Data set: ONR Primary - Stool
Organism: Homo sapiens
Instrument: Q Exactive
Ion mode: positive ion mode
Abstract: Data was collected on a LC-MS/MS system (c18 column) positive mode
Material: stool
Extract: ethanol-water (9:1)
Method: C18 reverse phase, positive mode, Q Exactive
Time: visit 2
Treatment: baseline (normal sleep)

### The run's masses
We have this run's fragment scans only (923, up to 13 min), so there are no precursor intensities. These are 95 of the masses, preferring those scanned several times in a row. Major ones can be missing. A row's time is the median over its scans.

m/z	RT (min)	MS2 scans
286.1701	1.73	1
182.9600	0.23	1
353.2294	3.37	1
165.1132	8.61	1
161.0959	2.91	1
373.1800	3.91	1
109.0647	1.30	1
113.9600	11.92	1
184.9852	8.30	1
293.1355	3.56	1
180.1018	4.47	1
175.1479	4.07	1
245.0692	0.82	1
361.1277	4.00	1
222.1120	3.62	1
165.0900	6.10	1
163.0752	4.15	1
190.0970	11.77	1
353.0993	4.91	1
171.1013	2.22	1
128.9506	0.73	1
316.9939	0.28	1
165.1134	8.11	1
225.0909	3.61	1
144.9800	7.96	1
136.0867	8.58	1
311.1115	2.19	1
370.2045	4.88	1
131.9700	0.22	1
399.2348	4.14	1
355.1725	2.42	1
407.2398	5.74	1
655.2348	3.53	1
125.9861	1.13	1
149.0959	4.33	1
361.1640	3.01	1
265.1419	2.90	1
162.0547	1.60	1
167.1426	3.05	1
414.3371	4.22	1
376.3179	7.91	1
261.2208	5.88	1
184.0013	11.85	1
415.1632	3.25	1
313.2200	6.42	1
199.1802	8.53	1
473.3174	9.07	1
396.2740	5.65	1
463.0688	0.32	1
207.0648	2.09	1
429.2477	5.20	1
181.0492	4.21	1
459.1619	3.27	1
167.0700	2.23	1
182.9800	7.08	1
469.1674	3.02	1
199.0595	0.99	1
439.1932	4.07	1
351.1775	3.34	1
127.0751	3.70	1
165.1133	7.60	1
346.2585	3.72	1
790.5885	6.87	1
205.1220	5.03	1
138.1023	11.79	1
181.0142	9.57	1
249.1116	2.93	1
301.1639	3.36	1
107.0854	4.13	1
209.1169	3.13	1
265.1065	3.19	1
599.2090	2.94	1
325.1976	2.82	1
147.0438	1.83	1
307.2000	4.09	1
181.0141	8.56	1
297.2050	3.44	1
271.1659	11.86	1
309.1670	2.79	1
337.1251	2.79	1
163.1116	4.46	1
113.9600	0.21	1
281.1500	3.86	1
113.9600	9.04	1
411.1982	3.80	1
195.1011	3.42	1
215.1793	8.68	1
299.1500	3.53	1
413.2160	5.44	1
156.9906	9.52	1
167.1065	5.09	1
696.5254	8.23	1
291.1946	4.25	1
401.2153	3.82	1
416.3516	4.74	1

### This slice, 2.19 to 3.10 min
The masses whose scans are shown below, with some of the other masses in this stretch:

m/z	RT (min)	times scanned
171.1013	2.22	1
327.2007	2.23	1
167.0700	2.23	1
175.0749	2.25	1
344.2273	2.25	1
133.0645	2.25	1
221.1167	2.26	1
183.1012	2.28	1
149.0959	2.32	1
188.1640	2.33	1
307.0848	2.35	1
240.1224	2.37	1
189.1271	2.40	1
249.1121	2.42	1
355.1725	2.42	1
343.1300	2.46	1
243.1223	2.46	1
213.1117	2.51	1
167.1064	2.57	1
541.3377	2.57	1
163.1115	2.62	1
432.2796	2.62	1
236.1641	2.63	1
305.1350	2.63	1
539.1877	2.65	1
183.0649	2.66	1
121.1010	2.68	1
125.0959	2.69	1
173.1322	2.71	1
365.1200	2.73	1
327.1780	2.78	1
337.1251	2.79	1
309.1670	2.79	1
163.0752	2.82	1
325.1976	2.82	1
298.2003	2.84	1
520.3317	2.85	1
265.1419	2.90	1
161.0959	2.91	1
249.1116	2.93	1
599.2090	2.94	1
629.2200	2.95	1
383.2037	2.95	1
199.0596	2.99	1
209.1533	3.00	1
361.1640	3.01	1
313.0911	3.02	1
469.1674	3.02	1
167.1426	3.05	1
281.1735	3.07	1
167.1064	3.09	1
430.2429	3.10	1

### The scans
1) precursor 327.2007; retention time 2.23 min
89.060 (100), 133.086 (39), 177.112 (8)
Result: Best structure, with high confidence: heptaethylene glycol, OCCOCCOCCOCCOCCOCCOCCO (C14H30O8, [M+H]+). Confidence 0.97. Likely class: Organooxygen compounds.
Ranked candidates for C14H30O8 [M+H]+: heptaethylene glycol, OCCOCCOCCOCCOCCOCCOCCO: 0.97; not listed: 0.03
Annotated peaks: m/z 177.112 C8H17O4+ loss of C6H14O4; m/z 133.086 C6H13O3+ loss of C8H18O5; m/z 89.060 C4H9O2+

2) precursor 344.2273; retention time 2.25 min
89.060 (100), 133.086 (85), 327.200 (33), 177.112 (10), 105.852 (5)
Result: Elutes with scan 1, and the two masses fit one molecule, C14H30O8, as [M+H]+ there and [M+NH4]+ here. Best structure, with high confidence: heptaethylene glycol, OCCOCCOCCOCCOCCOCCOCCO (C14H30O8, [M+NH4]+). Confidence 0.96.
Ranked candidates for C14H30O8 [M+NH4]+: heptaethylene glycol, OCCOCCOCCOCCOCCOCCOCCO: 0.96; not listed: 0.04
Annotated peaks: m/z 327.200 C14H31O8+ loss of NH3; m/z 177.112 C8H17O4+; m/z 133.086 C6H13O3+; m/z 89.060 C4H9O2+

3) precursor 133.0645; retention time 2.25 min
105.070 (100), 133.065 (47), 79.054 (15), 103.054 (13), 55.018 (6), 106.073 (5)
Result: Ion formula C9H9O+; adduct and structure open. Confidence 1.00.
Annotated peaks: m/z 133.065 C9H9O+ (precursor); m/z 105.070 C8H9+ loss of CO; m/z 103.054 C8H7+ loss of CH2O; m/z 79.054 C6H7+ loss of C3H2O; m/z 55.018 C3H3O+ loss of C6H6

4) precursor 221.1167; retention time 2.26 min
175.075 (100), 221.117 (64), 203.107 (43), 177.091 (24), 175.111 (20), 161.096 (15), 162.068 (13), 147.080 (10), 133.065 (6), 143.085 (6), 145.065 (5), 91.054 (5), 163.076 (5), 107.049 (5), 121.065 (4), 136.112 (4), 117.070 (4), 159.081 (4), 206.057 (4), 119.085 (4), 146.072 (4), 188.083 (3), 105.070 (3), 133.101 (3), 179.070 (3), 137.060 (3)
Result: Ion formula C13H17O3+; adduct and structure open. Confidence 1.00.
Annotated peaks: m/z 221.117 C13H17O3+ (precursor); m/z 203.107 C13H15O2+ loss of H2O; m/z 177.091 C11H13O2+ loss of C2H4O; m/z 175.111 C12H15O+ loss of CH2O2; m/z 175.075 C11H11O2+ loss of C2H6O; m/z 163.076 C10H11O2+ loss of C3H6O; m/z 162.068 C10H10O2+•; m/z 161.096 C11H13O+ loss of C2H4O2; m/z 159.081 C11H11O+ loss of C2H6O2; m/z 147.080 C10H11O+ loss of C3H6O2; m/z 145.065 C10H9O+ loss of C3H8O2; m/z 143.085 C11H11+ loss of C2H6O3; m/z 133.065 C9H9O+ loss of C4H8O2; m/z 121.065 C8H9O+ loss of C5H8O2; m/z 117.070 C9H9+ loss of C4H8O3; m/z 107.049 C7H7O+ loss of C6H10O2; m/z 91.054 C7H7+ loss of C6H10O3

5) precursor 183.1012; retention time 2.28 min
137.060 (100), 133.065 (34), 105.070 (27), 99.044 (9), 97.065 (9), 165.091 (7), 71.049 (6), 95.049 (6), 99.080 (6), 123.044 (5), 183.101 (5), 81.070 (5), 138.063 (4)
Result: Ion formula C10H15O3+; adduct and structure open. Confidence 1.00.
Annotated peaks: m/z 183.101 C10H15O3+ (precursor); m/z 165.091 C10H13O2+ loss of H2O; m/z 137.060 C8H9O2+ loss of C2H6O; m/z 133.065 C9H9O+; m/z 123.044 C7H7O2+ loss of C3H8O; m/z 105.070 C8H9+ loss of C2H6O3; m/z 99.080 C6H11O+ loss of C4H4O2; m/z 99.044 C5H7O2+ loss of C5H8O; m/z 97.065 C6H9O+ loss of C4H6O2; m/z 95.049 C6H7O+ loss of C4H8O2; m/z 81.070 C6H9+ loss of C4H6O3; m/z 71.049 C4H7O+ loss of C6H8O2

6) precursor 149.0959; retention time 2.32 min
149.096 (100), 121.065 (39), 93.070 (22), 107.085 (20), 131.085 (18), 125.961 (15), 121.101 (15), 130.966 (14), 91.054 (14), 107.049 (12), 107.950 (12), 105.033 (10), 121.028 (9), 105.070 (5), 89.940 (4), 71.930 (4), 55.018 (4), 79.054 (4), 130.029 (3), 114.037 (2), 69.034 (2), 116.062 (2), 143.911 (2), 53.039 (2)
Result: Ion formula C10H13O+; adduct and structure open. Confidence 1.00.
Annotated peaks: m/z 149.096 C10H13O+ (precursor); m/z 131.085 C10H11+ loss of H2O; m/z 121.101 C9H13+ loss of CO; m/z 121.065 C8H9O+ loss of C2H4; m/z 107.085 C8H11+ loss of C2H2O; m/z 107.049 C7H7O+ loss of C3H6; m/z 105.070 C8H9+ loss of C2H4O; m/z 105.033 C7H5O+ loss of C3H8; m/z 93.070 C7H9+ loss of C3H4O; m/z 91.054 C7H7+ loss of C3H6O; m/z 79.054 C6H7+ loss of C4H6O; m/z 69.034 C4H5O+ loss of C6H8; m/z 55.018 C3H3O+ loss of C7H10; m/z 53.039 C4H5+ loss of C6H8O

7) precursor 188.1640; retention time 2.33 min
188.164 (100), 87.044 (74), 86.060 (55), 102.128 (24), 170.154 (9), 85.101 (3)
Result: Likely formula C10H21NO2 ([M+H]+, ion C10H22NO2+). Confidence 0.99.
Ranked candidates for C10H21NO2 [M+H]+: 4-(hexylamino)butanoic acid, CCCCCCNCCCC(=O)O: 0.48; not listed: 0.52
Annotated peaks: m/z 188.164 C10H22NO2+ (precursor); m/z 170.154 C10H20NO+ loss of H2O; m/z 102.128 C6H16N+ loss of C4H6O2; m/z 87.044 C4H7O2+ loss of C6H15N; m/z 86.060 C4H8NO+ loss of C6H14O; m/z 85.101 C6H13+ loss of C4H9NO2

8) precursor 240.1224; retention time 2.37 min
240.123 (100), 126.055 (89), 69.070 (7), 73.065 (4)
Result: Ion formula C12H18NO4+; adduct and structure open. Confidence 1.00.
Annotated peaks: m/z 240.123 C12H18NO4+ (precursor); m/z 126.055 C6H8NO2+ loss of C6H10O2; m/z 73.065 C4H9O+ loss of C8H9NO3; m/z 69.070 C5H9+ loss of C7H9NO4

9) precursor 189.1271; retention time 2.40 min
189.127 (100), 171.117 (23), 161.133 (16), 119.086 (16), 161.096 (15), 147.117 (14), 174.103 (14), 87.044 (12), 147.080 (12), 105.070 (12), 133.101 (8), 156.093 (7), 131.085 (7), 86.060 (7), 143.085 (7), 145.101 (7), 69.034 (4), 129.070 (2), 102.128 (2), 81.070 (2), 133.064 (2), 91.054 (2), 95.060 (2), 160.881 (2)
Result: Ion formula C13H17O+; adduct and structure open. Confidence 1.00.
Annotated peaks: m/z 189.127 C13H17O+ (precursor); m/z 174.103 C12H14O+•; m/z 171.117 C13H15+ loss of H2O; m/z 161.133 C12H17+ loss of CO; m/z 161.096 C11H13O+ loss of C2H4; m/z 156.093 C12H12+•; m/z 147.117 C11H15+ loss of C2H2O; m/z 147.080 C10H11O+ loss of C3H6; m/z 145.101 C11H13+ loss of C2H4O; m/z 143.085 C11H11+ loss of C2H6O; m/z 133.101 C10H13+ loss of C3H4O; m/z 133.064 C9H9O+ loss of C4H8; m/z 131.085 C10H11+ loss of C3H6O; m/z 129.070 C10H9+ loss of C3H8O; m/z 119.086 C9H11+ loss of C4H6O; m/z 105.070 C8H9+ loss of C5H8O; m/z 91.054 C7H7+ loss of C6H10O; m/z 81.070 C6H9+ loss of C7H8O; m/z 69.034 C4H5O+ loss of C9H12

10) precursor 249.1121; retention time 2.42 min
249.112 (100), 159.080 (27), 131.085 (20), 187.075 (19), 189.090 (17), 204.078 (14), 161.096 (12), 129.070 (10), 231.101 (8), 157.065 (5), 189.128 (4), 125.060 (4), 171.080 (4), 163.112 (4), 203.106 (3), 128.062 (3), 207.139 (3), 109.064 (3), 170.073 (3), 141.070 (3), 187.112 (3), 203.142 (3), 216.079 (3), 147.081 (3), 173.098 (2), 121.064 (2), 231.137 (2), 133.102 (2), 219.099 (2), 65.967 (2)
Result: Ion formula C14H17O4+; adduct and structure open. Confidence 0.99.
Annotated peaks: m/z 249.112 C14H17O4+ (precursor); m/z 231.101 C14H15O3+ loss of H2O; m/z 216.079 C13H12O3+•; m/z 204.078 C12H12O3+•; m/z 203.106 C13H15O2+ loss of CH2O2; m/z 187.112 C13H15O+ loss of CH2O3; m/z 187.075 C12H11O2+ loss of C2H6O2; m/z 171.080 C12H11O+ loss of C2H6O3; m/z 170.073 C12H10O+•; m/z 163.112 C11H15O+ loss of C3H2O3; m/z 161.096 C11H13O+ loss of C3H4O3; m/z 159.080 C11H11O+ loss of C3H6O3; m/z 157.065 C11H9O+ loss of C3H8O3; m/z 147.081 C10H11O+ loss of C4H6O3; m/z 141.070 C11H9+ loss of C3H8O4; m/z 133.102 C10H13+ loss of C4H4O4; m/z 131.085 C10H11+ loss of C4H6O4; m/z 129.070 C10H9+ loss of C4H8O4; m/z 128.062 C10H8+•; m/z 125.060 C7H9O2+ loss of C7H8O2; m/z 121.064 C8H9O+ loss of C6H8O3; m/z 109.064 C7H9O+ loss of C7H8O3

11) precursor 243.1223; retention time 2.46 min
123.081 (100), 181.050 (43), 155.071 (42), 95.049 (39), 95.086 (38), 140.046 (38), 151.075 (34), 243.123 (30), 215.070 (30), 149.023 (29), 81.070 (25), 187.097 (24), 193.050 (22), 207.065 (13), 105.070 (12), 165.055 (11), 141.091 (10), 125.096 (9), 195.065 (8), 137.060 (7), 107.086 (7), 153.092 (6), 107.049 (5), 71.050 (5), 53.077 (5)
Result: Ion formula C12H19O5+; adduct and structure open. Confidence 0.99.
Annotated peaks: m/z 243.123 C12H19O5+ (precursor); m/z 195.065 C10H11O4+; m/z 187.097 C9H15O4+ loss of C3H4O; m/z 181.050 C9H9O4+; m/z 165.055 C9H9O3+; m/z 155.071 C8H11O3+ loss of C4H8O2; m/z 151.075 C9H11O2+ loss of C3H8O3; m/z 141.091 C8H13O2+ loss of C4H6O3; m/z 140.046 C7H8O3+•; m/z 137.060 C8H9O2+ loss of C4H10O3; m/z 125.096 C8H13O+ loss of C4H6O4; m/z 123.081 C8H11O+ loss of C4H8O4; m/z 107.086 C8H11+ loss of C4H8O5; m/z 107.049 C7H7O+ loss of C5H12O4; m/z 105.070 C8H9+ loss of C4H10O5; m/z 95.086 C7H11+ loss of C5H8O5; m/z 95.049 C6H7O+ loss of C6H12O4; m/z 81.070 C6H9+ loss of C6H10O5; m/z 71.050 C4H7O+ loss of C8H12O4

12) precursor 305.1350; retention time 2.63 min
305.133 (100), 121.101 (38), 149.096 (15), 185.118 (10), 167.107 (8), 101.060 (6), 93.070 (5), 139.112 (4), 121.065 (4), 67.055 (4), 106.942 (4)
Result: Small ions: 149.096 C10H13O+, 139.112 C9H15O+, 121.101 C9H13+, 121.065 C8H9O+, 101.060 C5H9O2+, 93.070 C7H9+.

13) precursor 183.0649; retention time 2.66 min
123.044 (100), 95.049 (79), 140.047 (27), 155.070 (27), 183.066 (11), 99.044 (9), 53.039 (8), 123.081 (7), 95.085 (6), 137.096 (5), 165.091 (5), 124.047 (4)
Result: Likely formula C9H10O4 ([M+H]+, ion C9H11O4+). Confidence 0.96.
Ranked candidates for C9H10O4 [M+H]+: Syringaldehyde, COc1cc(C=O)cc(OC)c1O: 0.29; 5-hydroxy-2,4-dimethoxybenzaldehyde, COc1cc(OC)c(C=O)cc1O: 0.03; 4-hydroxy-2,5-dimethoxybenzaldehyde, COc1cc(C=O)c(OC)cc1O: 0.03; not listed: 0.65
Annotated peaks: m/z 183.066 C9H11O4+ (precursor); m/z 155.070 C8H11O3+ loss of CO; m/z 140.047 C7H8O3+•; m/z 123.044 C7H7O2+ loss of C2H4O2; m/z 99.044 C5H7O2+ loss of C4H4O2; m/z 95.085 C7H11+ loss of C2O4; m/z 95.049 C6H7O+ loss of C3H4O3; m/z 53.039 C4H5+ loss of C5H6O4

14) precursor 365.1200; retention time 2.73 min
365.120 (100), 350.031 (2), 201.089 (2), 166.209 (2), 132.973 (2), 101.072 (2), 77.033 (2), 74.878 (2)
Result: Tentative composition C16H22NaO8+.

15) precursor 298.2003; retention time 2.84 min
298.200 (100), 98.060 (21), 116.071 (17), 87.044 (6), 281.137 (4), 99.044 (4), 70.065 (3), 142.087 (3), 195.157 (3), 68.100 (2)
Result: Tentative composition C16H28NO4+. Confidence 0.86.
Annotated peaks: m/z 298.200 C16H28NO4+ (precursor); m/z 142.087 C7H12NO2+ loss of C9H16O2; m/z 116.071 C5H10NO2+ loss of C11H18O2; m/z 99.044 C5H7O2+ loss of C11H21NO2; m/z 98.060 C5H8NO+; m/z 87.044 C4H7O2+; m/z 70.065 C4H8N+

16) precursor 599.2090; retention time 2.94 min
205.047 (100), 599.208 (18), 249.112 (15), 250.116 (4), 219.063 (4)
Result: Likely formula C29H36O12 ([M+Na]+, ion C29H36NaO12+). Confidence 0.99.
Annotated peaks: m/z 599.208 C29H36NaO12+ (precursor); m/z 249.112 C14H17O4+; m/z 205.047 C9H10NaO4+

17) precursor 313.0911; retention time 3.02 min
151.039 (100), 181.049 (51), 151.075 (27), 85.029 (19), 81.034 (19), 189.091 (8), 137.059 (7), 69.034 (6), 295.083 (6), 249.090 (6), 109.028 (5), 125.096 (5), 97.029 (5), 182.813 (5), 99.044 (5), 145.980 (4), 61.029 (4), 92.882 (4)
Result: Ion formula C14H17O8+; adduct and structure open. Confidence 0.98.
Annotated peaks: m/z 189.091 C12H13O2+ loss of C2H4O6; m/z 181.049 C9H9O4+ loss of C5H8O4; m/z 151.075 C9H11O2+ loss of C5H6O6; m/z 151.039 C8H7O3+ loss of C6H10O5; m/z 137.059 C8H9O2+ loss of C6H8O6; m/z 125.096 C8H13O+ loss of C6H4O7; m/z 109.028 C6H5O2+; m/z 99.044 C5H7O2+; m/z 97.029 C5H5O2+; m/z 85.029 C4H5O2+; m/z 81.034 C5H5O+; m/z 69.034 C4H5O+; m/z 61.029 C2H5O2+

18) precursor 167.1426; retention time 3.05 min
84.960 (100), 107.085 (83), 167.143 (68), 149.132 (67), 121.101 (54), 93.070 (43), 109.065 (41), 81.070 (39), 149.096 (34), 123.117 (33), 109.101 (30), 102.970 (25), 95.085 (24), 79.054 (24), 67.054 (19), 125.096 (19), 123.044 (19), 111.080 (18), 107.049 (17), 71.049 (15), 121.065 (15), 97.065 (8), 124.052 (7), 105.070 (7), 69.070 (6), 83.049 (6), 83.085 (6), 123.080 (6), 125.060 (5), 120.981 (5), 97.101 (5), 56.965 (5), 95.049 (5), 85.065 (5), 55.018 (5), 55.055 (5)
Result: Ion formula C11H19O+; adduct and structure open. Confidence 1.00.
Ranked candidates for C11H18O [M+H]+: 2,6,6-Trimethyl-1-cyclohexene-1-acetaldehyde, CC1=C(CC=O)C(C)(C)CCC1: 0.24; not listed: 0.76
Annotated peaks: m/z 167.143 C11H19O+ (precursor); m/z 149.132 C11H17+ loss of H2O; m/z 125.096 C8H13O+ loss of C3H6; m/z 123.117 C9H15+ loss of C2H4O; m/z 123.080 C8H11O+ loss of C3H8; m/z 121.101 C9H13+ loss of C2H6O; m/z 111.080 C7H11O+ loss of C4H8; m/z 109.101 C8H13+ loss of C3H6O; m/z 109.065 C7H9O+ loss of C4H10; m/z 107.085 C8H11+ loss of C3H8O; m/z 105.070 C8H9+; m/z 97.101 C7H13+ loss of C4H6O; m/z 97.065 C6H9O+ loss of C5H10; m/z 95.085 C7H11+ loss of C4H8O; m/z 95.049 C6H7O+ loss of C5H12; m/z 93.070 C7H9+ loss of C4H10O; m/z 85.065 C5H9O+ loss of C6H10; m/z 83.085 C6H11+ loss of C5H8O; m/z 83.049 C5H7O+ loss of C6H12; m/z 81.070 C6H9+ loss of C5H10O; m/z 79.054 C6H7+ loss of C5H12O; m/z 71.049 C4H7O+ loss of C7H12; m/z 69.070 C5H9+ loss of C6H10O; m/z 67.054 C5H7+ loss of C6H12O; m/z 55.055 C4H7+ loss of C7H12O; m/z 55.018 C3H3O+ loss of C8H16

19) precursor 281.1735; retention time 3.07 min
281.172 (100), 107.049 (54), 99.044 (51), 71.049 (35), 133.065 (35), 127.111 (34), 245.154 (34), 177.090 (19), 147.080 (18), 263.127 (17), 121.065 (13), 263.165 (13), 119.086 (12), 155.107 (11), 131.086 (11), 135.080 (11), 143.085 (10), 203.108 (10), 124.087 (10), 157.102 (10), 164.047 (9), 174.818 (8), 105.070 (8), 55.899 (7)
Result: Tentative formulas, best first: C16H25O4+, score 0.75. The first would be C16H24O4 as [M+H]+. Assuming C16H25O4+: peaks explained: 263.165 C16H23O3+, 245.154 C16H21O2+, 155.107 C9H15O2+, 147.080 C10H11O+, 143.085 C11H11+, 135.080 C9H11O+, 133.065 C9H9O+, 131.086 C10H11+, 127.111 C8H15O+, 121.065 C8H9O+, 119.086 C9H11+, 107.049 C7H7O+, 105.070 C8H9+, 99.044 C5H7O2+, 71.049 C4H7O+.

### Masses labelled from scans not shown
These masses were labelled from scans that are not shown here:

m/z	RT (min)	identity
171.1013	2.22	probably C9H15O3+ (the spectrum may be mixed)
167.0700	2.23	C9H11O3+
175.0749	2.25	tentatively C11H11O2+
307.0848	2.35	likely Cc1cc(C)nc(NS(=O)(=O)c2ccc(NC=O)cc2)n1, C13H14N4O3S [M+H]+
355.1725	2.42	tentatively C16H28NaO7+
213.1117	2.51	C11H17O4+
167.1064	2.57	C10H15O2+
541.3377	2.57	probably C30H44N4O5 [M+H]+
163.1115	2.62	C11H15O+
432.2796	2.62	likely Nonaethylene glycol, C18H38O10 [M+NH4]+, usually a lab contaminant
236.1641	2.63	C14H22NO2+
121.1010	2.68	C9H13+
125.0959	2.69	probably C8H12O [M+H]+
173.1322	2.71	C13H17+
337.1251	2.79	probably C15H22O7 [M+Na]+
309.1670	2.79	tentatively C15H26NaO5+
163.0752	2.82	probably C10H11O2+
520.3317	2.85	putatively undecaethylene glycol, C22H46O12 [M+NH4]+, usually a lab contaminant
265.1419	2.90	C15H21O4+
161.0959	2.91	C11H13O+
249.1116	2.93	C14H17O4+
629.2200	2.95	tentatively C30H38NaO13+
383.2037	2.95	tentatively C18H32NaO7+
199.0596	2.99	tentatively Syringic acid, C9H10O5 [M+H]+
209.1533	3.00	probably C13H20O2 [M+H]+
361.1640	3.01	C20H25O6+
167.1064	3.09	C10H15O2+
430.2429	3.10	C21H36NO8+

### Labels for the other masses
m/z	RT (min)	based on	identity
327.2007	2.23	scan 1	heptaethylene glycol, C14H30O8 [M+H]+, usually a lab contaminant
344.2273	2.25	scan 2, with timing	probably [M+NH4]+ of the molecule that gives 327.2007 (heptaethylene glycol), usually a lab contaminant
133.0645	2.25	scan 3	C9H9O+
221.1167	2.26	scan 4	C13H17O3+
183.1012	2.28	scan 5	C10H15O3+
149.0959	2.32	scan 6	C10H13O+
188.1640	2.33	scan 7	probably C10H21NO2 [M+H]+
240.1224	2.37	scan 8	C12H18NO4+
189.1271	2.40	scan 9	C13H17O+
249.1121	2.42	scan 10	C14H17O4+
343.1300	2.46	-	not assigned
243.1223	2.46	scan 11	C12H19O5+
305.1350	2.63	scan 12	not assigned
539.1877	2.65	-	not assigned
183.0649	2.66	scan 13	probably C9H10O4 [M+H]+
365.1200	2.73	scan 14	tentatively C16H22NaO8+
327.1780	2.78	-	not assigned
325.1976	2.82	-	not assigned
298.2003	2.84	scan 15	tentatively C16H28NO4+
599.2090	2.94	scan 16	probably C29H36O12 [M+Na]+
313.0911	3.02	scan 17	C14H17O8+
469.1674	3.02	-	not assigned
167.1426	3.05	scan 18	C11H19O+
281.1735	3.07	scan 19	not assigned

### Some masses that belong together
- At 2.23 min, 2 masses probably come from one molecule, heptaethylene glycol (C14H30O8), usually a lab contaminant: 327.2007 [M+H]+ and 344.2273 [M+NH4]+.